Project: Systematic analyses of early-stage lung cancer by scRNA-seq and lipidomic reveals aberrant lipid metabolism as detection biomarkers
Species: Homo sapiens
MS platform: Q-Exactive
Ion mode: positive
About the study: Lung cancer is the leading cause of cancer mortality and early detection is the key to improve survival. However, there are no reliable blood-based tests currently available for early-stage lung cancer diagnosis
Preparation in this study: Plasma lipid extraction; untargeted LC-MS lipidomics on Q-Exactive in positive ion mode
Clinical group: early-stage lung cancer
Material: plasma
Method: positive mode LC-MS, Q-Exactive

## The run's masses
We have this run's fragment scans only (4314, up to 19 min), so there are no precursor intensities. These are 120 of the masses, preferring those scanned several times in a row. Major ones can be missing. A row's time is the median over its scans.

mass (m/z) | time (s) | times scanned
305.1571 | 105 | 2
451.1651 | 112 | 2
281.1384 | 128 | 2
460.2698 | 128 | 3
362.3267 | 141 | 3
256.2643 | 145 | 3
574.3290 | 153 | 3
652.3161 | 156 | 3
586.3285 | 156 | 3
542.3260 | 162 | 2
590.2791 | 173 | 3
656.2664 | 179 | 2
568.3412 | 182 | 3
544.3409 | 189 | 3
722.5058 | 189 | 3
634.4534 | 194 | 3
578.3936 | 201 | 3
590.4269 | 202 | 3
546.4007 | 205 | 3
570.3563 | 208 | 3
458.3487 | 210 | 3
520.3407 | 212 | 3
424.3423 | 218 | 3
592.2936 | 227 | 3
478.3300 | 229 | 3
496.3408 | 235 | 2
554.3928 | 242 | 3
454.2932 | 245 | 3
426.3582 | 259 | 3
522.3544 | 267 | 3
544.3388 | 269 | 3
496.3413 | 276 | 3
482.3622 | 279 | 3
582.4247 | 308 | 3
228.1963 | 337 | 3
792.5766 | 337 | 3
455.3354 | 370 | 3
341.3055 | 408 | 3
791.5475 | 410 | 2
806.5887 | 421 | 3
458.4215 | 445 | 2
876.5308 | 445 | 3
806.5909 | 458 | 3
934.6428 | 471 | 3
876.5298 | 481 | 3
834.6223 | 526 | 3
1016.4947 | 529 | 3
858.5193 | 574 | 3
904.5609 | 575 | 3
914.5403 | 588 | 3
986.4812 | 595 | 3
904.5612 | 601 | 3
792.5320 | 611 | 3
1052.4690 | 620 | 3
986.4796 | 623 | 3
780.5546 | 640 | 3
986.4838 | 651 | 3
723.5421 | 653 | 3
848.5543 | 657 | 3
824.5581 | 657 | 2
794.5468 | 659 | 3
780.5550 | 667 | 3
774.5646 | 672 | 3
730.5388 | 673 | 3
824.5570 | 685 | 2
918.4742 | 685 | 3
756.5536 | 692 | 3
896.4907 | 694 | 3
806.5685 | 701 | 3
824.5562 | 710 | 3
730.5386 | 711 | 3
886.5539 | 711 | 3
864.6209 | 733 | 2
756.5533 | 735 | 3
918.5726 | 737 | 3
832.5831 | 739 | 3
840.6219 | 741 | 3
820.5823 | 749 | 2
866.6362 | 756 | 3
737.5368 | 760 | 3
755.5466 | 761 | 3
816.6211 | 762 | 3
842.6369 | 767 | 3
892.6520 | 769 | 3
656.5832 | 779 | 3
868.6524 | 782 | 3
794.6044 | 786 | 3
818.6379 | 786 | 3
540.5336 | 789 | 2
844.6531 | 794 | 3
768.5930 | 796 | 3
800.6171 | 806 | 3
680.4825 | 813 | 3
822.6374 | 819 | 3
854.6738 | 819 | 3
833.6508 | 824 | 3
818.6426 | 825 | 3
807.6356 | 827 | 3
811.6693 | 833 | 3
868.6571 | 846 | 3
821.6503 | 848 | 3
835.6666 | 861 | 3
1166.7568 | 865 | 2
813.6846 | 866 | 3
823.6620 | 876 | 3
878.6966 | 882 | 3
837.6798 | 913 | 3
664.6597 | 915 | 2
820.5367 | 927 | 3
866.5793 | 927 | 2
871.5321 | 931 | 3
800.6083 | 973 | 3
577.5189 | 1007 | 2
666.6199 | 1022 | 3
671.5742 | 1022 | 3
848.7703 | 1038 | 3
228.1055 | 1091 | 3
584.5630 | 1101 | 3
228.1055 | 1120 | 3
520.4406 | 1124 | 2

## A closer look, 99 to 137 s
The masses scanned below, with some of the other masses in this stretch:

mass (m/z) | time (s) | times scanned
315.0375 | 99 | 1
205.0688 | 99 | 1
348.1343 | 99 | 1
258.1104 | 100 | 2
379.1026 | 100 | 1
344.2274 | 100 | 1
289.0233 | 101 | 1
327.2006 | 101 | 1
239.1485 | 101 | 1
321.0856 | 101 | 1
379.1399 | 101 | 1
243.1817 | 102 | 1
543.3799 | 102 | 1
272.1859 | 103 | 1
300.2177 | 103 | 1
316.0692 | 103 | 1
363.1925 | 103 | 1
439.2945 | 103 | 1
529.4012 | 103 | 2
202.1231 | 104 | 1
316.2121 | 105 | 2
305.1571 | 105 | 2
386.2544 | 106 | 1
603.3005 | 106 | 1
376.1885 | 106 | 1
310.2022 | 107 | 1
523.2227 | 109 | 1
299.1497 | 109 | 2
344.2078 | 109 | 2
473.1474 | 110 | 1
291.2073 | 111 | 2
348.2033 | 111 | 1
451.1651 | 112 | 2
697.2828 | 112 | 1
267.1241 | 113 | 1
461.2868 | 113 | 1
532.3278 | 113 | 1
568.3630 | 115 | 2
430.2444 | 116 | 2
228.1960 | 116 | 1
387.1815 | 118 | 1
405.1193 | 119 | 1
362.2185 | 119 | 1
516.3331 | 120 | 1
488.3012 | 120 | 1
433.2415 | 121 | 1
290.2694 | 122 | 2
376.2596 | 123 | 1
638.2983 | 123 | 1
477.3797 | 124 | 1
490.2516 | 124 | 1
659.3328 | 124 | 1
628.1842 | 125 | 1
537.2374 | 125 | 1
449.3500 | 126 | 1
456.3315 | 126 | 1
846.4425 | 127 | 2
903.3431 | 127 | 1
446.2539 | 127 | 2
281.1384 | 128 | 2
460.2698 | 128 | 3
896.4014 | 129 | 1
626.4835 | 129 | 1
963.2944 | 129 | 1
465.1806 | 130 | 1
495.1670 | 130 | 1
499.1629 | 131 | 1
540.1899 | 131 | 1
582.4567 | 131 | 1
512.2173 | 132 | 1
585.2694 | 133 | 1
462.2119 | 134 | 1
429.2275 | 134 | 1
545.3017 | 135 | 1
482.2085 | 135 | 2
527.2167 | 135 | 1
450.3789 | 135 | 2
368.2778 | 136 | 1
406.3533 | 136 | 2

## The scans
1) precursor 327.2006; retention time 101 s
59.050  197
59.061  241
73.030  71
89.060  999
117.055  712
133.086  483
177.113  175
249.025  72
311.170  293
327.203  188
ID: [M+H]+ of C14H30O8, probably heptaethylene glycol, OCCOCCOCCOCCOCCOCCOCCO. A better scan would help confirm this. Estimated probability 0.80.
Peak assignments: 327.203: precursor | 311.170: C13H27O8+ loss of CH4 | 177.113: C8H17O4+ (piece *CCOCCOCCOCCO) | 133.086: C6H13O3+ (piece *CCOCCOCCO) | 117.055: C5H9O3+ | 89.060: C4H9O2+ (piece *CCOCCO) | 73.030: C3H5O2+ | 59.050: C3H7O+
Structure candidates for C14H30O8 [M+H]+, most likely first: heptaethylene glycol, OCCOCCOCCOCCOCCOCCOCCO: 0.80 | not listed: 0.20

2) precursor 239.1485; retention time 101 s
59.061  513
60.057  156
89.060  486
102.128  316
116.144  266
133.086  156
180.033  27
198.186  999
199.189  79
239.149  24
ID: Ion formula probably C10H23O6+. Some main peaks are unassigned, so the spectrum may be mixed.

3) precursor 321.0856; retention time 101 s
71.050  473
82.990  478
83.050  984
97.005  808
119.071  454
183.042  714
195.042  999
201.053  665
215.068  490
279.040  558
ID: Ion formula probably C9H23O8P2+. Estimated probability 0.56.
Peak assignments: 279.040: C6H17O8P2+ loss of C3H6 | 195.042: C6H12O5P+ | 183.042: C5H12O5P+ loss of C4H11O3P | 119.071: C5H11O3+ | 97.005: CH6O3P+ | 83.050: C5H7O+ | 82.990: H4O3P+ | 71.050: C4H7O+
Structure candidates for C9H22O8P2 [M+H]+, most likely first: COP(O)OCC(CO)(CO)COP(O)OC(C)C (in silico): 0.17 | not listed: 0.83

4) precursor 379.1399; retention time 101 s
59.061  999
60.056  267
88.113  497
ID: By mass alone: 88.113 C5H14N+, 59.061 C2H7N2+. Candidate ion formulas, none certain: C20H19N4O4+ 0.19.

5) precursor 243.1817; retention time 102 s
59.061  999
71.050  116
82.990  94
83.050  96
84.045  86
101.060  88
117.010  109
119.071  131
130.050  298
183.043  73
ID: By mass alone: 84.045 C4H6NO+, 59.061 C2H7N2+. Candidate ion formulas, none certain: C11H23N4O2+ 0.21.

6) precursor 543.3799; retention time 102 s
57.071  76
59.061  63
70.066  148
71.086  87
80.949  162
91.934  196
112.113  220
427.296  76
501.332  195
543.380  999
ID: By mass alone: 112.113 C7H14N+, 71.086 C5H11+, 70.066 C4H8N+, 59.061 C2H7N2+, 57.071 C4H9+.

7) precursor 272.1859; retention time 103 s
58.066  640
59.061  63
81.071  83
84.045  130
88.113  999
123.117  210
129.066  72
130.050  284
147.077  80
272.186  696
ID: Likely formula C14H25NO4 ([M+H]+, ion C14H26NO4+). Estimated probability 0.84.
Peak assignments: 272.186: precursor | 130.050: C5H8NO3+ loss of C9H18O | 123.117: C9H15+ loss of C5H11NO4 | 88.113: C5H14N+ loss of C9H12O4 | 84.045: C4H6NO+ loss of C10H20O3 | 81.071: C6H9+ loss of C8H17NO4 | 58.066: C3H8N+
Structure candidates for C14H25NO4 [M+H]+, most likely first: CC1(C)CC(OC(=O)CCCC(=O)O)CC(C)(C)N1: 0.28 | COC(=O)CCC(=O)OC1CC(C)(C)NC(C)(C)C1: 0.20 | not listed: 0.52

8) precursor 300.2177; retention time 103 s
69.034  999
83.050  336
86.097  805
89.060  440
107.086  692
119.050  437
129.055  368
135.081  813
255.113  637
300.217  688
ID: Ion formula probably C16H30NO4+. This spectrum alone may not be enough to confirm it. Estimated probability 0.57.
Peak assignments: 300.217: precursor | 135.081: C9H11O+ | 129.055: C6H9O3+ loss of C10H21NO | 119.050: C8H7O+ | 107.086: C8H11+ loss of C8H19NO4 | 83.050: C5H7O+ | 69.034: C4H5O+

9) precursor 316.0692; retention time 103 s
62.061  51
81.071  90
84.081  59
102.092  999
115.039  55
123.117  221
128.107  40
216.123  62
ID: By mass alone: 115.039 C5H7O3+, 84.081 C5H10N+, 81.071 C6H9+, 62.061 C2H8NO+. Candidate ion formulas, none certain: C9H18NO9S+ 0.15; C11H15N3O6P+ 0.14.

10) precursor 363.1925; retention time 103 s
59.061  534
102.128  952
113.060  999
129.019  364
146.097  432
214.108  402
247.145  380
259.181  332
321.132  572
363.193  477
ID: [M+H]+ of C19H26N2O5, probably Remifentanil Acid, CCC(=O)N(c1ccccc1)C1(C(=O)OC)CCN(CCC(=O)O)CC1. Estimated probability 0.81.
Peak assignments: 363.193: precursor | 259.181: C16H23N2O+ loss of C3H4O4 | 247.145: C14H19N2O2+ loss of C5H8O3 | 214.108: C10H16NO4+ (piece *C1(C(=O)OC)CCN(CCC(=O)O)CC1) | 146.097: C10H12N+ | 129.019: C5H5O4+ | 113.060: C6H9O2+ | 102.128: C6H16N+ | 59.061: C2H7N2+
Structure candidates for C19H26N2O5 [M+H]+, most likely first: Remifentanil Acid, CCC(=O)N(c1ccccc1)C1(C(=O)OC)CCN(CCC(=O)O)CC1: 0.81 | not listed: 0.19

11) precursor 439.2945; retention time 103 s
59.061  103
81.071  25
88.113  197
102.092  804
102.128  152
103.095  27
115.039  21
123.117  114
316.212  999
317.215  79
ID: By mass alone: 123.117 C9H15+, 102.128 C6H16N+, 88.113 C5H14N+, 59.061 C2H7N2+.

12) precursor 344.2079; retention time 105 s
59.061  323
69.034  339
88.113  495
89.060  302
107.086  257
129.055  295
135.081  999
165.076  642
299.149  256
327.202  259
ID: Candidate ion formulas, none certain: C17H30NO6+ 0.59. If C17H30NO6+: fragments: 299.149 C15H23O6+, 165.076 C6H13O5+, 135.081 C9H11O+, 129.055 C6H9O3+, 107.086 C8H11+, 89.060 C4H9O2+, 69.034 C4H5O+.

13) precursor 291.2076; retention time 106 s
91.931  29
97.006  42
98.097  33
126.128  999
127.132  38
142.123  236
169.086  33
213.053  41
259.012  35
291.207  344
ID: Likely formula C17H26N2O2 ([M+H]+, ion C17H27N2O2+). Estimated probability 0.80.
Peak assignments: 291.207: precursor | 142.123: C8H16NO+ loss of C9H11NO | 126.128: C8H16N+ loss of C9H11NO2

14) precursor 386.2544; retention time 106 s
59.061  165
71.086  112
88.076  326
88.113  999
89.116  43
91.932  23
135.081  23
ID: By mass alone: 88.113 C5H14N+, 88.076 C4H10NO+, 71.086 C5H11+, 59.061 C2H7N2+. Candidate ion formulas, none certain: C21H32N5O2+ 0.17.

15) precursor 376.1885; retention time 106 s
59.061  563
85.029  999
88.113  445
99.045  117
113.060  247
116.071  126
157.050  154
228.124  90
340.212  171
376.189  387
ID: Precursor loses HCl to 340.212. By mass alone: 116.071 C5H10NO2+, 88.113 C5H14N+, 85.029 C4H5O2+, 59.061 C2H7N2+.

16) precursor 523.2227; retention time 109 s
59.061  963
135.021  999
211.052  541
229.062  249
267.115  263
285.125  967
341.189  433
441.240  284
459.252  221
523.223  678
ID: By mass alone: 59.061 C2H7N2+.

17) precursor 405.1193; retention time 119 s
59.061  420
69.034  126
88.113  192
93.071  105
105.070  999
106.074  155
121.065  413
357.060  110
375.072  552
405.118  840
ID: By mass alone: 105.070 C8H9+, 93.071 C7H9+, 88.113 C5H14N+, 69.034 C4H5O+, 59.061 C2H7N2+.

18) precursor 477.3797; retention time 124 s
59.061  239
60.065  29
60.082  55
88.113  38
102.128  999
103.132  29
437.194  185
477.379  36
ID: Ion formula probably C26H53O7+. This ion alone may not settle the call. Some main peaks are unassigned, so the spectrum may be mixed.

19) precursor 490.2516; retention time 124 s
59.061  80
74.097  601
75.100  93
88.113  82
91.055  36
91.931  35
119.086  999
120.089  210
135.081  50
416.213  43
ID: By mass alone: 119.086 C9H11+, 88.113 C5H14N+, 74.097 C4H12N+, 59.061 C2H7N2+.

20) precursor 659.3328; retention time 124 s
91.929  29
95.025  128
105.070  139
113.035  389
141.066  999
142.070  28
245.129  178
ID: By mass alone: 141.066 C6H9N2O2+, 113.035 C4H5N2O2+, 105.070 C8H9+, 95.025 C4H3N2O+.

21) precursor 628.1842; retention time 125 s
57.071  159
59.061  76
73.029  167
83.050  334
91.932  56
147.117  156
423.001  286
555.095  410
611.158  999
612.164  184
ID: Precursor loses NH3 to 611.158. Candidate ion formulas, none certain: C22H34N3O18+ 0.54. If C22H34N3O18+: fragments: 611.158 C22H31N2O18+, 555.095 C18H23N2O18+, 423.001 C8H11N2O18+, 147.117 C11H15+, 83.050 C5H7O+, 73.029 C3H5O2+, 59.061 C2H7N2+, 57.071 C4H9+.

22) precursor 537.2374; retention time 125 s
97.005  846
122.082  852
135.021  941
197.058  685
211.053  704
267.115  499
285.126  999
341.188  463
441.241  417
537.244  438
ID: By mass alone: 122.082 C4H12NO3+.

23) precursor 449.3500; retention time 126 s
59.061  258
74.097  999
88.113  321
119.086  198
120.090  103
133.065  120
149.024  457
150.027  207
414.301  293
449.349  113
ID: By mass alone: 119.086 C9H11+, 88.113 C5H14N+, 74.097 C4H12N+, 59.061 C2H7N2+.

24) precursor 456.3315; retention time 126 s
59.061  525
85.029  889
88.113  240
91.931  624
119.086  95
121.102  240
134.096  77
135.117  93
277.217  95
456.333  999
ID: By mass alone: 135.117 C10H15+, 121.102 C9H13+, 119.086 C9H11+, 88.113 C5H14N+, 85.029 C4H5O2+, 59.061 C2H7N2+.

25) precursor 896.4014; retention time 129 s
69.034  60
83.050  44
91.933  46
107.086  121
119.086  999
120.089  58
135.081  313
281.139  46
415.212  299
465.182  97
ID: By mass alone: 119.086 C9H11+, 107.086 C8H11+, 69.034 C4H5O+.

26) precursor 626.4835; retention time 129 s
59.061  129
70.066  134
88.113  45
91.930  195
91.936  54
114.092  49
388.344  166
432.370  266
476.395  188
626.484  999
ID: By mass alone: 88.113 C5H14N+, 70.066 C4H8N+, 59.061 C2H7N2+.

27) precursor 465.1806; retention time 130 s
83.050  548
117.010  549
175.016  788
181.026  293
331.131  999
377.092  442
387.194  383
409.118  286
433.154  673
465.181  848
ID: Ion formula probably C20H35O8P2+. This ion alone may not settle the call. Estimated probability 0.70.
Peak assignments: 465.181: precursor | 433.154: C19H31O7P2+ loss of CH4O | 409.118: C16H27O8P2+ loss of C4H8 | 377.092: C15H23O7P2+ loss of C5H12O | 181.026: C5H10O5P+ | 175.016: C6H8O4P+ | 83.050: C5H7O+

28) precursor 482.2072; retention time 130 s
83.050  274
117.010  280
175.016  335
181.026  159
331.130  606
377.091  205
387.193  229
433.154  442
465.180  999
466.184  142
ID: Ion formula probably C20H38NO8P2+. Estimated probability 0.72.
Peak assignments: 465.180: C20H35O8P2+ loss of NH3 | 433.154: C19H31O7P2+ | 181.026: C5H10O5P+ | 175.016: C6H8O4P+ | 83.050: C5H7O+

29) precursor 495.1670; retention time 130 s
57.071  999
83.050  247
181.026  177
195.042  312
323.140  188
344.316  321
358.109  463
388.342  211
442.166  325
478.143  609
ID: Likely formula C21H30Cl3N3O3 ([M+NH4]+, ion C21H34Cl3N4O3+). Estimated probability 0.84.
Peak assignments: 478.143: C21H31Cl3N3O3+ loss of NH3 | 358.109: C16H22Cl2N3O2+ loss of C5H12ClNO | 323.140: C13H25Cl2N4O+ loss of C8H9ClO2 | 83.050: C5H7O+ | 57.071: C4H9+
Structure candidates for C21H30Cl3N3O3 [M+NH4]+, most likely first: CC(C)(C)C(=O)Nc1c(Cl)c(NC(=O)C(C)(C)C)c(Cl)c(NC(=O)C(C)(C)C)c1Cl (in silico): 0.21 | not listed: 0.79

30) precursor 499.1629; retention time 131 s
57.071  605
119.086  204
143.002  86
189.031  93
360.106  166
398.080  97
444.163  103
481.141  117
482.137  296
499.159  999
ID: Likely metal adduct ion. Estimated probability 0.51.

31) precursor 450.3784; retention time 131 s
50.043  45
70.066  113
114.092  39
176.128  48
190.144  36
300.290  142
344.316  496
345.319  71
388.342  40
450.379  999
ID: Tentatively CCCCCCCCCCCCN(CCOCCOCCO)CCOCCOCCO or a related isomer (C24H51NO6, [M+H]+). Estimated probability 0.52.
Peak assignments: 450.379: precursor | 388.342: C22H46NO4+ loss of C2H6O2 | 344.316: C20H42NO3+ loss of C4H10O3 | 300.290: C18H38NO2+ loss of C6H14O4 | 190.144: C9H20NO3+ | 176.128: C8H18NO3+ | 114.092: C6H12NO+ | 70.066: C4H8N+
Structure candidates for C24H51NO6 [M+H]+, most likely first: CCCCCCCCCCCCN(CCOCCOCCO)CCOCCOCCO: 0.40 | CCCCCCCCCCCCN(CCOCCO)CCOCCOCCOCCO (in silico): 0.04 | not listed: 0.56

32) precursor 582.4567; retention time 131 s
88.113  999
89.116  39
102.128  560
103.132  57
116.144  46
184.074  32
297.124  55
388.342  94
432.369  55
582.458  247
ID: By mass alone: 102.128 C6H16N+, 88.113 C5H14N+. Candidate ion formulas, none certain: C30H64NO9+ 0.24.

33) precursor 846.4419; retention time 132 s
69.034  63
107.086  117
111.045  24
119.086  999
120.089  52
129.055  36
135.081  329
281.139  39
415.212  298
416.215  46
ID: By mass alone: 119.086 C9H11+, 107.086 C8H11+, 69.034 C4H5O+.

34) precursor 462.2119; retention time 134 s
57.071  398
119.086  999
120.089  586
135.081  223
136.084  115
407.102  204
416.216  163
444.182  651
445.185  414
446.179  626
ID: Precursor loses NH3 to 445.185. By mass alone: 119.086 C9H11+, 57.071 C4H9+.

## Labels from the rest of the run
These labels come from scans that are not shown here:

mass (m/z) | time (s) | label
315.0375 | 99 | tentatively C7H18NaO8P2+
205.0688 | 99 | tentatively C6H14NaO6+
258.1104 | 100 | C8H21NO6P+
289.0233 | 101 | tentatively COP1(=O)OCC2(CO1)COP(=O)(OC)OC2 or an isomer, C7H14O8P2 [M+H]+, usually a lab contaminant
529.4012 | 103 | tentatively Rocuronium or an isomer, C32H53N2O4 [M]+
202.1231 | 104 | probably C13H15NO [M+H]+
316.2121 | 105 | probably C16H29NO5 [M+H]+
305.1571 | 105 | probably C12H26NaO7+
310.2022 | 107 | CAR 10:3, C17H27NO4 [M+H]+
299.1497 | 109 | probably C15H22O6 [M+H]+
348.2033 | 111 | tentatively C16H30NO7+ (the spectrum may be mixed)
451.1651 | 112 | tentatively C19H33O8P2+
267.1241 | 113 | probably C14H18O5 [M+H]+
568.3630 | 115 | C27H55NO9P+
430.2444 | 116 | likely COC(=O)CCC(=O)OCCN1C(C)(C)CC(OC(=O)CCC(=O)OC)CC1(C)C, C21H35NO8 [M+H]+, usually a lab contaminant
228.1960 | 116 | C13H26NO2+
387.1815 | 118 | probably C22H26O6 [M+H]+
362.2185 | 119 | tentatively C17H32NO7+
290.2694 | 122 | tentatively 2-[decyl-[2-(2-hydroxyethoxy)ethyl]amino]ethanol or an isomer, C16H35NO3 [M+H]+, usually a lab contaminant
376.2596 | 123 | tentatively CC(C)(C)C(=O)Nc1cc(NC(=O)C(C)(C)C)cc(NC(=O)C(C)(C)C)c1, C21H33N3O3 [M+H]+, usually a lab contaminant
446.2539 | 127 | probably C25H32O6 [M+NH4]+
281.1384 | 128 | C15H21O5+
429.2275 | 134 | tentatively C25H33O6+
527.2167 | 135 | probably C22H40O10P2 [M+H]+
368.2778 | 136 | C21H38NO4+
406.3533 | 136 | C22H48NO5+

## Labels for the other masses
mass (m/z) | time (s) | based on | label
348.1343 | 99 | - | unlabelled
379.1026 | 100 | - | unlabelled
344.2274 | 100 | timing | probably [M+NH4]+ of the molecule that gives 327.2006 (likely heptaethylene glycol), usually a lab contaminant
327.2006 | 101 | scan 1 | likely heptaethylene glycol, C14H30O8 [M+H]+, usually a lab contaminant
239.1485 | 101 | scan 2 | tentatively C10H23O6+ (the spectrum may be mixed)
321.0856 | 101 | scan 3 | tentatively C9H23O8P2+
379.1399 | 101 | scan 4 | unlabelled
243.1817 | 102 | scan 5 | unlabelled
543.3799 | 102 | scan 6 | unlabelled
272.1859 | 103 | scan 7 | probably C14H25NO4 [M+H]+
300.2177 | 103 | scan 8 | tentatively C16H30NO4+
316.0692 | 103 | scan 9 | unlabelled
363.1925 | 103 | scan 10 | likely Remifentanil Acid, C19H26N2O5 [M+H]+
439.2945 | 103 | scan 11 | unlabelled
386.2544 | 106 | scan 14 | unlabelled
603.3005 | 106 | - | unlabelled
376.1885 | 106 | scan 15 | unlabelled
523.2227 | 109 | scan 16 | unlabelled
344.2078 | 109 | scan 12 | unlabelled
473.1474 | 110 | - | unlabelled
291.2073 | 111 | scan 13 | probably C17H26N2O2 [M+H]+
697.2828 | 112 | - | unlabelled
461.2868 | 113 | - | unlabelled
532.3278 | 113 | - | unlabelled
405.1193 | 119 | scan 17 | unlabelled
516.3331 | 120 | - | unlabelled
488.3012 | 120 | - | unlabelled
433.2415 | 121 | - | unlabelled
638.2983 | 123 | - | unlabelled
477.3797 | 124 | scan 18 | tentatively C26H53O7+ (the spectrum may be mixed)
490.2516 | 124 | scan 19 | unlabelled
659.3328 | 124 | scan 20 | unlabelled
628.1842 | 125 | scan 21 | unlabelled
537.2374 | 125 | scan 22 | unlabelled
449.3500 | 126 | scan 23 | unlabelled
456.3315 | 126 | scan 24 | unlabelled
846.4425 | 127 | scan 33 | unlabelled
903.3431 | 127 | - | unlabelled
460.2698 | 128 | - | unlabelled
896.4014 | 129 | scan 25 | unlabelled
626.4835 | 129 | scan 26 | unlabelled
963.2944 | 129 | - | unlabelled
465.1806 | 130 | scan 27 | tentatively C20H35O8P2+
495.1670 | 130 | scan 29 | probably C21H30Cl3N3O3 [M+NH4]+
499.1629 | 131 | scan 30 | probably a metal adduct ion
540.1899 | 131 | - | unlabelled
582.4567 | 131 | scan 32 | unlabelled
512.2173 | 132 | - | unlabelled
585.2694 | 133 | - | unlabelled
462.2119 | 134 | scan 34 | unlabelled
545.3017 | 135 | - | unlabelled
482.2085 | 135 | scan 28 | tentatively C20H38NO8P2+
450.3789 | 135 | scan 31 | tentatively CCCCCCCCCCCCN(CCOCCOCCO)CCOCCOCCO or an isomer, C24H51NO6 [M+H]+, usually a lab contaminant

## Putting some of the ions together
- At 101 s, 2 masses probably come from one molecule, likely heptaethylene glycol (C14H30O8), usually a lab contaminant: 327.2006 [M+H]+ and 344.2274 [M+NH4]+.